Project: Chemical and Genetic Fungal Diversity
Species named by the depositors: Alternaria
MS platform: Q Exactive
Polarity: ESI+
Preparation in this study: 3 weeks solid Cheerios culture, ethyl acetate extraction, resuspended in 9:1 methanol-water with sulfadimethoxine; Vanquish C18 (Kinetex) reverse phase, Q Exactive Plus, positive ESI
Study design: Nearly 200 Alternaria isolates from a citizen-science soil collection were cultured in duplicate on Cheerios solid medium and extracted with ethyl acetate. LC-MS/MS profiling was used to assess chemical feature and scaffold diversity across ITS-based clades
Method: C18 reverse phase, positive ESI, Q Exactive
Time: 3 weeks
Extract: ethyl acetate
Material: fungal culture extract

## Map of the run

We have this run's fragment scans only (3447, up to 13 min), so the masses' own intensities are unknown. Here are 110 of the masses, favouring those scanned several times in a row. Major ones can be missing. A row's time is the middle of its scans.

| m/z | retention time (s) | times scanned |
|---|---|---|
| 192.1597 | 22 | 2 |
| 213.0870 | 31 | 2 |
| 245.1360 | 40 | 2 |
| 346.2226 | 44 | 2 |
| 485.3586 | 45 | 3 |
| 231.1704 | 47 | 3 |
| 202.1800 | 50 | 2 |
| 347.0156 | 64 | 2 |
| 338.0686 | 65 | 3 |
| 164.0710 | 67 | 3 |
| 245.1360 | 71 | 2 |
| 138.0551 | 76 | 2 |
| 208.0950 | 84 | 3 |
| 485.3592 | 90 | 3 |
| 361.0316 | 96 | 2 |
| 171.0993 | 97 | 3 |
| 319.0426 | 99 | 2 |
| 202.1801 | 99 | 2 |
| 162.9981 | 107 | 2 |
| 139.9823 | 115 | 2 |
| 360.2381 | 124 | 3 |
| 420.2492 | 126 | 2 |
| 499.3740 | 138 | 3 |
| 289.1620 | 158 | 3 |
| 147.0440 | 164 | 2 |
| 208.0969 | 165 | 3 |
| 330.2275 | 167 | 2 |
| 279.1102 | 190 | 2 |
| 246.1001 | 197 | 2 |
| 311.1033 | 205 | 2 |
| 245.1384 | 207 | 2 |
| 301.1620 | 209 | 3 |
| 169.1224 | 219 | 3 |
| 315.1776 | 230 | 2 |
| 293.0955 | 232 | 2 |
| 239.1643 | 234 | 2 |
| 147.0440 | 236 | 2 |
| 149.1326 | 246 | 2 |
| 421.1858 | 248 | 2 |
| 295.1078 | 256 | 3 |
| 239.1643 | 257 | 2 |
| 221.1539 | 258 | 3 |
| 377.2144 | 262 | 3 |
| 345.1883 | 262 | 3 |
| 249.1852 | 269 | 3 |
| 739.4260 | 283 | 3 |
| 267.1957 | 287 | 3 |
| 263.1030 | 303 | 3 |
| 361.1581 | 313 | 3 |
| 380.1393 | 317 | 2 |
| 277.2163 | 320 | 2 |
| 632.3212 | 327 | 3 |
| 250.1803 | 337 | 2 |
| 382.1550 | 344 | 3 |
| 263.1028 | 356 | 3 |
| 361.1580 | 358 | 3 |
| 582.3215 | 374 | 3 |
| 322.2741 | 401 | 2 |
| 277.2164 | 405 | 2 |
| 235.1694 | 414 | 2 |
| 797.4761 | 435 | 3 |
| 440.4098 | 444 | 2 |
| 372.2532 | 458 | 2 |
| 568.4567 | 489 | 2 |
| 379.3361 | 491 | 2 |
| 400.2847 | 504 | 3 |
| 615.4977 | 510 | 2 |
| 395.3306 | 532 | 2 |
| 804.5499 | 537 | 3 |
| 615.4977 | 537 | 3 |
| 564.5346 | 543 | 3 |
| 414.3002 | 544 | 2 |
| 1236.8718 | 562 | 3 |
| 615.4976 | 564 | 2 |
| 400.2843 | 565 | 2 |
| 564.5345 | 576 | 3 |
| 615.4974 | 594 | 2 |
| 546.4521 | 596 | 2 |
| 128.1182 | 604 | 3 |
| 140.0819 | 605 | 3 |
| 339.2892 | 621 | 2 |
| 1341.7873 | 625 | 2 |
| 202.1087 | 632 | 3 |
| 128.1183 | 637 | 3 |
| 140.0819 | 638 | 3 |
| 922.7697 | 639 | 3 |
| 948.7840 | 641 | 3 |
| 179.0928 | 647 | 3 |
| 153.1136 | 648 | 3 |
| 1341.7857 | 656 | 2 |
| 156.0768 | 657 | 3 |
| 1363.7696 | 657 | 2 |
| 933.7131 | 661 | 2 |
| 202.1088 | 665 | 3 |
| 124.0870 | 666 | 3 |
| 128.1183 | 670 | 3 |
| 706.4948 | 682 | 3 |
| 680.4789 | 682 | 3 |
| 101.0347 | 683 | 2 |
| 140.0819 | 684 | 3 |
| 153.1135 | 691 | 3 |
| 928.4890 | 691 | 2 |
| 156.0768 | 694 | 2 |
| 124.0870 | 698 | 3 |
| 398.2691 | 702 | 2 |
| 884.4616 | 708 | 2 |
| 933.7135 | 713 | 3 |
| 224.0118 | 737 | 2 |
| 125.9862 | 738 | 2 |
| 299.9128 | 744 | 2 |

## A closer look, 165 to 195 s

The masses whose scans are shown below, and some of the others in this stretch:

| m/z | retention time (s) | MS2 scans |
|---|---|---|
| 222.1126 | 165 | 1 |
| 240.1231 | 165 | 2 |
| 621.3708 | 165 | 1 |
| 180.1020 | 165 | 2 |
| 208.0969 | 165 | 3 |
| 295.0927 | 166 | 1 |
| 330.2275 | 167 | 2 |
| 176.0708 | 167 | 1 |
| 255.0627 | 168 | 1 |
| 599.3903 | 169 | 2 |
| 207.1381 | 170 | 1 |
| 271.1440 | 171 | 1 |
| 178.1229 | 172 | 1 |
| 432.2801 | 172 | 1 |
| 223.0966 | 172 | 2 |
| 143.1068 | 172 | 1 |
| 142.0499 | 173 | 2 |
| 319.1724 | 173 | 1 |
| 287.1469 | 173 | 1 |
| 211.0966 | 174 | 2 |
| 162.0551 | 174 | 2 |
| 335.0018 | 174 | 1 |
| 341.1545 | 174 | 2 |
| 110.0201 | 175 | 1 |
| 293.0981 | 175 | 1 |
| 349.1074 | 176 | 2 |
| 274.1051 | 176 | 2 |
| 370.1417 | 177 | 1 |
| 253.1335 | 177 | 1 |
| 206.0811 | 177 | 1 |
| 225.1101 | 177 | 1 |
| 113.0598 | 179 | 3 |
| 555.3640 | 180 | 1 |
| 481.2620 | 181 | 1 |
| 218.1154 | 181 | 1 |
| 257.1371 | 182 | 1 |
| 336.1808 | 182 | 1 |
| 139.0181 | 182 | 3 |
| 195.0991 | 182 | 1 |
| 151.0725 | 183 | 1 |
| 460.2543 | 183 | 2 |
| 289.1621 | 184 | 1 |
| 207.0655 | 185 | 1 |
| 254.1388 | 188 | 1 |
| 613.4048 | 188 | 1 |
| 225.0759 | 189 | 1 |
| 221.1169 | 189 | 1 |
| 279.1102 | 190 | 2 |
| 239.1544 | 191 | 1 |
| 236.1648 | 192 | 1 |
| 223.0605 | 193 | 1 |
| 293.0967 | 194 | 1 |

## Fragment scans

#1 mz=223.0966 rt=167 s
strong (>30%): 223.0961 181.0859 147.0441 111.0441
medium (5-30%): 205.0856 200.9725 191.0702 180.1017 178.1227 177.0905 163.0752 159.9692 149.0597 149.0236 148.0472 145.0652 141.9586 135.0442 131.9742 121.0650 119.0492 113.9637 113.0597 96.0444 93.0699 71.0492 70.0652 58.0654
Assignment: Losses from the precursor: H2O to 205.0856, C2H2O to 181.0859. Low-mass fragments fit 121.0650 C8H9O+, 113.0597 C6H9O2+, 111.0441 C6H7O2+, 93.0699 C7H9+, 71.0492 C4H7O+, 70.0652 C4H8N+, 58.0654 C3H8N+.

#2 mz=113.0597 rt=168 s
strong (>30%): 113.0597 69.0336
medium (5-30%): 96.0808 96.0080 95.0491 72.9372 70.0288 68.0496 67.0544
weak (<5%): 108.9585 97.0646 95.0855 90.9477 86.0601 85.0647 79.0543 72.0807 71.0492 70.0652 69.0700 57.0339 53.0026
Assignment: The ion is C6H9O2+. (p = 1.00).
Structure candidates for C6H10O3 [M+H-H2O]+, most likely first: 0.14 (Hydroxyethyl)methacrylate, C=C(C)C(=O)OCCO; 0.86 other
Peak formulas, by exact mass: 113.0597 = C6H9O2+ (precursor); 95.0491 = C6H7O+ loss of H2O; 71.0492 = C4H7O+ loss of C2H2O; 69.0700 = C5H9+ loss of CO2; 69.0336 = C4H5O+ loss of C2H4O; 67.0544 = C5H7+ loss of CH2O2

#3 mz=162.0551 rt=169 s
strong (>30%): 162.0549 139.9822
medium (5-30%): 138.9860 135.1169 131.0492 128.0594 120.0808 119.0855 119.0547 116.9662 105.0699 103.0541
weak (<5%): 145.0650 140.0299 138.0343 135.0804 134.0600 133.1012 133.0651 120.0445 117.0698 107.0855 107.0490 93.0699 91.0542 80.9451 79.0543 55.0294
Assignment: Tentative composition C9H8NO2+.

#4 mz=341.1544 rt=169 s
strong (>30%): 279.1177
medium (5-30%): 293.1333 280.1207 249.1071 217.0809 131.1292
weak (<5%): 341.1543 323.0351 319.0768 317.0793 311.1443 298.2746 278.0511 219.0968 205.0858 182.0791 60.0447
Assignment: Tentative composition C11H22N6NaO5+. (p = 0.69).
Structure candidates for C11H22N6O5 [M+Na]+, most likely first: 0.06 COCN(CO)c1nc(NCO)nc(N(COC)COC)n1; 0.04 COCN(CO)c1nc(N(C)CO)nc(N(CO)COC)n1 (in silico); 0.03 COCNc1nc(N(CO)COC)nc(N(CO)COC)n1; 0.87 other
Peak formulas, by exact mass: 341.1543 = C11H22N6NaO5+ (precursor); 293.1333 = C10H18N6NaO3+ loss of CH4O2; 279.1177 = C9H16N6NaO3+ loss of C2H6O2; 249.1071 = C8H14N6NaO2+ loss of C3H8O3; 131.1292 = C5H15N4+

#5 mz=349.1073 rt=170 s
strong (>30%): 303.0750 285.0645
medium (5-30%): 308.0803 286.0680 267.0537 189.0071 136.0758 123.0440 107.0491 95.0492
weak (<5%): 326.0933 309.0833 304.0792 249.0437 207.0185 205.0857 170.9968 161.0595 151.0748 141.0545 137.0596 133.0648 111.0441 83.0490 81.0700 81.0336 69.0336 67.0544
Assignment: Low-mass fragments fit 136.0758 C8H10NO+, 123.0440 C7H7O2+, 107.0491 C7H7O+, 95.0492 C6H7O+.

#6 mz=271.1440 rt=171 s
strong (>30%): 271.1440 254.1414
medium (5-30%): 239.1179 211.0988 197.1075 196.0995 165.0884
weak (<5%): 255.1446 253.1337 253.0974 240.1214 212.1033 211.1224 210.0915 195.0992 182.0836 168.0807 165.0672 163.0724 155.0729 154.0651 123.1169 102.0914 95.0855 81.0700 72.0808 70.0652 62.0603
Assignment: Ion C16H19N2O2+, likely [M+H]+ of C16H18N2O2; structure open. (p = 0.93).
Peak formulas, by exact mass: 271.1440 = C16H19N2O2+ (precursor); 254.1414 = C16H18N2O+•; 239.1179 = C15H15N2O+ loss of CH4O; 211.0988 = C14H13NO+•; 210.0915 = C14H12NO+ loss of C2H7NO; 197.1075 = C13H13N2+ loss of C3H6O2; 196.0995 = C13H12N2+•; 168.0807 = C12H10N+; 154.0651 = C11H8N+; 123.1169 = C9H15+; 70.0652 = C4H8N+; 62.0603 = C2H8NO+

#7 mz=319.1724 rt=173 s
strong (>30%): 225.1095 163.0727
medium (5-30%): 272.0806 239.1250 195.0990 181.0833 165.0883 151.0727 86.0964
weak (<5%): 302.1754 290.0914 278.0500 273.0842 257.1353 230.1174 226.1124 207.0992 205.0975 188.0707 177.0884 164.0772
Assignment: [M+H]+ of C11H22N6O5; a weak lead is COCN(CO)c1nc(NCO)nc(N(COC)COC)n1 or something close to it. (p = 0.52).
Structure candidates for C11H22N6O5 [M+H]+, most likely first: 0.30 COCN(CO)c1nc(NCO)nc(N(COC)COC)n1; 0.24 COCNc1nc(N(CO)COC)nc(N(CO)COC)n1; 0.46 other
Peak formulas, by exact mass: 257.1353 = C9H17N6O3+ loss of C2H6O2; 239.1250 = C9H15N6O2+; 225.1095 = C8H13N6O2+; 165.0883 = C6H9N6+; 163.0727 = C6H7N6+; 86.0964 = C5H12N+

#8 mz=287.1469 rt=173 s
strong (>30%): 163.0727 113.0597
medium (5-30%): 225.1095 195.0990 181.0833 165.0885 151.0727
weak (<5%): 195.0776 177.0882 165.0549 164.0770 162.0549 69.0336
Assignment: Ranked ion formulas (unconfirmed): C12H24NaO6+, score 0.08.

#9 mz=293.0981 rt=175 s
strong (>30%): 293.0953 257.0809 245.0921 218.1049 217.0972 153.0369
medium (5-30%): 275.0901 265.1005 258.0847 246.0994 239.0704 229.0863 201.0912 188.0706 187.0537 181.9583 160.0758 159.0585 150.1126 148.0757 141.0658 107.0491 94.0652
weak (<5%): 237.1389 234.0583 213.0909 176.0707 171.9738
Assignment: Low-mass fragments fit 150.1126 C6H16NO3+, 141.0658 C6H9N2O2+, 107.0491 C7H7O+.

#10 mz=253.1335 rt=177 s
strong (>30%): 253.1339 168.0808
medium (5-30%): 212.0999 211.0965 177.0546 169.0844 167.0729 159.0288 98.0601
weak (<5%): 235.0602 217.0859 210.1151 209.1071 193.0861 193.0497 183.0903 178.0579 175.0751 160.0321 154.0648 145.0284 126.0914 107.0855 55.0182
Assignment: Ion C16H17N2O+, likely [M+H]+ of C16H16N2O; structure open. (p = 0.86).
Peak formulas, by exact mass: 253.1339 = C16H17N2O+ (precursor); 168.0808 = C12H10N+ loss of C4H7NO; 126.0914 = C7H12NO+; 98.0601 = C5H8NO+

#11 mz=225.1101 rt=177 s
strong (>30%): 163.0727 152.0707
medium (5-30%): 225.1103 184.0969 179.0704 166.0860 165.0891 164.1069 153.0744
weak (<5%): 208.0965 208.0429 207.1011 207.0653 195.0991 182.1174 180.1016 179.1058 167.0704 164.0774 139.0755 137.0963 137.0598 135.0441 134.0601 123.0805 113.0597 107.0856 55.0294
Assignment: Tentative composition C10H18NaO4+. The call may need more than this one scan. (p = 0.70).
Peak formulas, by exact mass: 225.1103 = C10H18NaO4+ (precursor); 165.0891 = C8H14NaO2+ loss of C2H4O2; 163.0727 = C8H12NaO2+ loss of C2H6O2

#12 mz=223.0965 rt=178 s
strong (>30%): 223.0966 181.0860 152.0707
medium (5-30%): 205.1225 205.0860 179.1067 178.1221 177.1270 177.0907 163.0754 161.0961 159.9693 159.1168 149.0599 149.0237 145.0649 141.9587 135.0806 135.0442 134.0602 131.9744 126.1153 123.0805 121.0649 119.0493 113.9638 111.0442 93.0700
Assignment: Ion C12H15O4+, likely [M+H]+ of C12H14O4; structure open.

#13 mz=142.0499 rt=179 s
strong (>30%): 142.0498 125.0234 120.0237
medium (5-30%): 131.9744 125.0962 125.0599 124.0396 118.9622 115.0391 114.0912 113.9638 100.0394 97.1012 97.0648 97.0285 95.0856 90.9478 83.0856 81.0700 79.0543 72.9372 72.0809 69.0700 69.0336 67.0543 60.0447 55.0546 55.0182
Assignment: Tentative composition C6H8NO3+. This scan alone may not settle the call.

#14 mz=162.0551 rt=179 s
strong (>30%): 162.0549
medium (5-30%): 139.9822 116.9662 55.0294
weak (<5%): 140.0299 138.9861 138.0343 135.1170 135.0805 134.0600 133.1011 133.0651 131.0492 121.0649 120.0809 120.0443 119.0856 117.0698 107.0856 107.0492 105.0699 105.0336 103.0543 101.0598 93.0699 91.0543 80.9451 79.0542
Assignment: Tentative composition C9H8NO2+. This scan alone may not settle the call.

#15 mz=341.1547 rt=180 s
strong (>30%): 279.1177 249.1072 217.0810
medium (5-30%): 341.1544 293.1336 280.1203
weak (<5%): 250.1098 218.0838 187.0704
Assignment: Comes out with scan 7, and the two masses fit one molecule, C11H22N6O5, as [M+H]+ there and [M+Na]+ here. That would make the ion C11H22N6NaO5+.
Structure candidates for C11H22N6O5 [M+Na]+, most likely first: 0.20 COCNc1nc(N(CO)COC)nc(N(CO)COC)n1; 0.17 COCN(CO)c1nc(NCO)nc(N(COC)COC)n1; 0.63 other
Peak formulas, by exact mass: 341.1544 = C11H22N6NaO5+ (precursor); 293.1336 = C10H18N6NaO3+ loss of CH4O2; 279.1177 = C9H16N6NaO3+ loss of C2H6O2; 249.1072 = C8H14N6NaO2+ loss of C3H8O3

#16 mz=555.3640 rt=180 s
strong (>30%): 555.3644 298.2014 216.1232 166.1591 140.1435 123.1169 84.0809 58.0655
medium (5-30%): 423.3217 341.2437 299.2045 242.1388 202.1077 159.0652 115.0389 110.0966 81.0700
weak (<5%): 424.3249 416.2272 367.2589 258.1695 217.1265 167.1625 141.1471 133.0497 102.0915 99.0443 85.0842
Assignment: Ion C29H51N2O8+, likely [M+H]+ of C29H50N2O8; structure open. (p = 0.90).
Peak formulas, by exact mass: 555.3644 = C29H51N2O8+ (precursor); 423.3217 = C24H43N2O4+; 416.2272 = C20H34NO8+; 341.2437 = C18H33N2O4+; 298.2014 = C16H28NO4+; 258.1695 = C13H24NO4+; 242.1388 = C12H20NO4+; 216.1232 = C10H18NO4+; 202.1077 = C9H16NO4+; 166.1591 = C11H20N+; 159.0652 = C7H11O4+; 140.1435 = C9H18N+; 123.1169 = C9H15+; 115.0389 = C5H7O3+; 110.0966 = C7H12N+; 102.0915 = C5H12NO+; 84.0809 = C5H10N+; 81.0700 = C6H9+; 58.0655 = C3H8N+

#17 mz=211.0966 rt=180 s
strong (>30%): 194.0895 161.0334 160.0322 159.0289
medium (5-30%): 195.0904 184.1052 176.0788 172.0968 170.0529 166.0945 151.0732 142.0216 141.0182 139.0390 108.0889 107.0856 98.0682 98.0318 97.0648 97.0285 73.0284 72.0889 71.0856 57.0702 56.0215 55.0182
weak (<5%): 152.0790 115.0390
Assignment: Tentative composition C11H15O4+. Some main peaks are unassigned, so the spectrum may be mixed.

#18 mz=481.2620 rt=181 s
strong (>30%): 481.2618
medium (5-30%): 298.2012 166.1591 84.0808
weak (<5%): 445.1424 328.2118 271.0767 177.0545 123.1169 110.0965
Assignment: Low-mass fragments fit 166.1591 C11H20N+, 123.1169 C9H15+, 110.0965 C7H12N+, 84.0808 C5H10N+. Commonly read as 84.0808 (lysine or pipecolate immonium), though other structures fit.

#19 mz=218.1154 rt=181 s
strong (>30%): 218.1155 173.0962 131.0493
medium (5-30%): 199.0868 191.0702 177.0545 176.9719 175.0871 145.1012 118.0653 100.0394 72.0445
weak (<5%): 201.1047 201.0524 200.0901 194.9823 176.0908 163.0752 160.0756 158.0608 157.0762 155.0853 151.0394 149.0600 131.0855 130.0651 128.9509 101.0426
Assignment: The ion is C11H17NNaO2+. This ion alone may not settle the call.

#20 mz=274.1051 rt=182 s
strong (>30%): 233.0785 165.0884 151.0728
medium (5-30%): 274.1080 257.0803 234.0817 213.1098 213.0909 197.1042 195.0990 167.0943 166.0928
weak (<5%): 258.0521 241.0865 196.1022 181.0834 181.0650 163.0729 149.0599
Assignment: Tentative composition C13H17NNaO4+. (p = 0.51).
Peak formulas, by exact mass: 274.1080 = C13H17NNaO4+ (precursor); 233.0785 = C11H14NaO4+ loss of C2H3N; 181.0650 = C13H9O+; 165.0884 = C8H14NaO2+; 151.0728 = C7H12NaO2+; 149.0599 = C9H9O2+

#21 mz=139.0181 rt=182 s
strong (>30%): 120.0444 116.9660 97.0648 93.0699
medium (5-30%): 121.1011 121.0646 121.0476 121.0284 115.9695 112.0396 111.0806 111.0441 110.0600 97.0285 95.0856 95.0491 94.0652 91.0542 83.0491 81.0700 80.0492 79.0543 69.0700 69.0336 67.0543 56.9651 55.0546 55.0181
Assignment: Not annotated.

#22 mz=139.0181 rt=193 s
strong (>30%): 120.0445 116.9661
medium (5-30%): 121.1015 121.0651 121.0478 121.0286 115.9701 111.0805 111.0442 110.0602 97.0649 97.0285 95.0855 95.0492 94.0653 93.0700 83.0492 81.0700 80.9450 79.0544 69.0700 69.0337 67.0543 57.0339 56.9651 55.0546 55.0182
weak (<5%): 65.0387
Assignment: Not annotated.

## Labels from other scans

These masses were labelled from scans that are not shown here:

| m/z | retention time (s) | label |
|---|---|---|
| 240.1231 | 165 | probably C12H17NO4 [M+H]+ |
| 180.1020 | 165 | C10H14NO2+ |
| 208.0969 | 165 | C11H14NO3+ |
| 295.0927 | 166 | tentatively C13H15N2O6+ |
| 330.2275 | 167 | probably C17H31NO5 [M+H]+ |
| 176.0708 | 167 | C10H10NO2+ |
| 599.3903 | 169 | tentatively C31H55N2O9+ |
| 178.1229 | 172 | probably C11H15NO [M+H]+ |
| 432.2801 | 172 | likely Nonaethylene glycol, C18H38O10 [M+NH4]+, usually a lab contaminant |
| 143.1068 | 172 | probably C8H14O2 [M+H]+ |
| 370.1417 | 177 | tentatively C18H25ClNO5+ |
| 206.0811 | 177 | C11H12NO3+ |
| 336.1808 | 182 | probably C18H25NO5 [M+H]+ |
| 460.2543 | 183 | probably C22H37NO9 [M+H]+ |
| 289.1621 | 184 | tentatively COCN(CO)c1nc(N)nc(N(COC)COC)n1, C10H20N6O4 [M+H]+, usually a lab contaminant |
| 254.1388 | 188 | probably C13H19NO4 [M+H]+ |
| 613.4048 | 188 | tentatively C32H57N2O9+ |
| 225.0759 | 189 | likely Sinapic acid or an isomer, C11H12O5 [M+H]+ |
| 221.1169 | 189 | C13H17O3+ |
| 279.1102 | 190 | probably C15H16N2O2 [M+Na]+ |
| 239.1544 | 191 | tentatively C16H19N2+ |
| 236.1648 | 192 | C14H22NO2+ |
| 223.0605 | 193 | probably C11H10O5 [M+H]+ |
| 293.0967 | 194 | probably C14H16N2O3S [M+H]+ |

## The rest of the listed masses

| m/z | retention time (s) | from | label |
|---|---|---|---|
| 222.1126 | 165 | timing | probably [M+H-H2O]+ of the molecule that gives 240.1231 (C12H17NO4) |
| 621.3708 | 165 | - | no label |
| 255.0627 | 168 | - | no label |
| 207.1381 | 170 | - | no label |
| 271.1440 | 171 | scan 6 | probably C16H18N2O2 [M+H]+ |
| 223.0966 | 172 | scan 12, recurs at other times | probably C12H14O4 [M+H]+ (perhaps background, or a peak's tail) |
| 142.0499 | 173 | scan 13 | tentatively C6H8NO3+ |
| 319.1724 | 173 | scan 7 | tentatively COCN(CO)c1nc(NCO)nc(N(COC)COC)n1 or an isomer, C11H22N6O5 [M+H]+, usually a lab contaminant |
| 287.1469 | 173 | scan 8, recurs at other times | no label (perhaps background, or a peak's tail) |
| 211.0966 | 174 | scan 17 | tentatively C11H15O4+ (the spectrum may be mixed) |
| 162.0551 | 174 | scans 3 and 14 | tentatively C9H8NO2+ |
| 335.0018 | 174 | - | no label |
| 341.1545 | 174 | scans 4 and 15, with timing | probably [M+Na]+ of the molecule that gives 319.1724 (tentatively COCN(CO)c1nc(NCO)nc(N(COC)COC)n1 or an isomer), usually a lab contaminant |
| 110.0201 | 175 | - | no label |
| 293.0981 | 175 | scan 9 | no label |
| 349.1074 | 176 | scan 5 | no label |
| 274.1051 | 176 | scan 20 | tentatively C13H17NNaO4+ |
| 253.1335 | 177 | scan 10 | probably C16H16N2O [M+H]+ |
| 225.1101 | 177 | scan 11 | tentatively C10H18NaO4+ |
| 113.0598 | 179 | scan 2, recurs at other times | C6H9O2+ (perhaps background, or a peak's tail) |
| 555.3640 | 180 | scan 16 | probably C29H50N2O8 [M+H]+ |
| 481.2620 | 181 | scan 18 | no label |
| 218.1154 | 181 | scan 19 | probably C11H17NNaO2+ |
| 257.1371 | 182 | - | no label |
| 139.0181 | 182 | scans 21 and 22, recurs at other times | no label (perhaps background, or a peak's tail) |
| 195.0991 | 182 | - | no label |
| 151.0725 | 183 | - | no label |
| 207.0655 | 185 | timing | probably [M+H-H2O]+ of the molecule that gives 225.0759 (likely Sinapic acid or an isomer) |

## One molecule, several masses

- At 165 s, 2 masses probably come from one molecule, C12H17NO4: 240.1231 [M+H]+ and 222.1126 [M+H-H2O]+.
- At 173 s, 2 masses probably come from one molecule, tentatively COCN(CO)c1nc(NCO)nc(N(COC)COC)n1 or an isomer (C11H22N6O5), usually a lab contaminant: 319.1724 [M+H]+ and 341.1545 [M+Na]+.
- At 189 s, 2 masses probably come from one molecule, likely Sinapic acid or an isomer (C11H12O5): 225.0759 [M+H]+ and 207.0655 [M+H-H2O]+.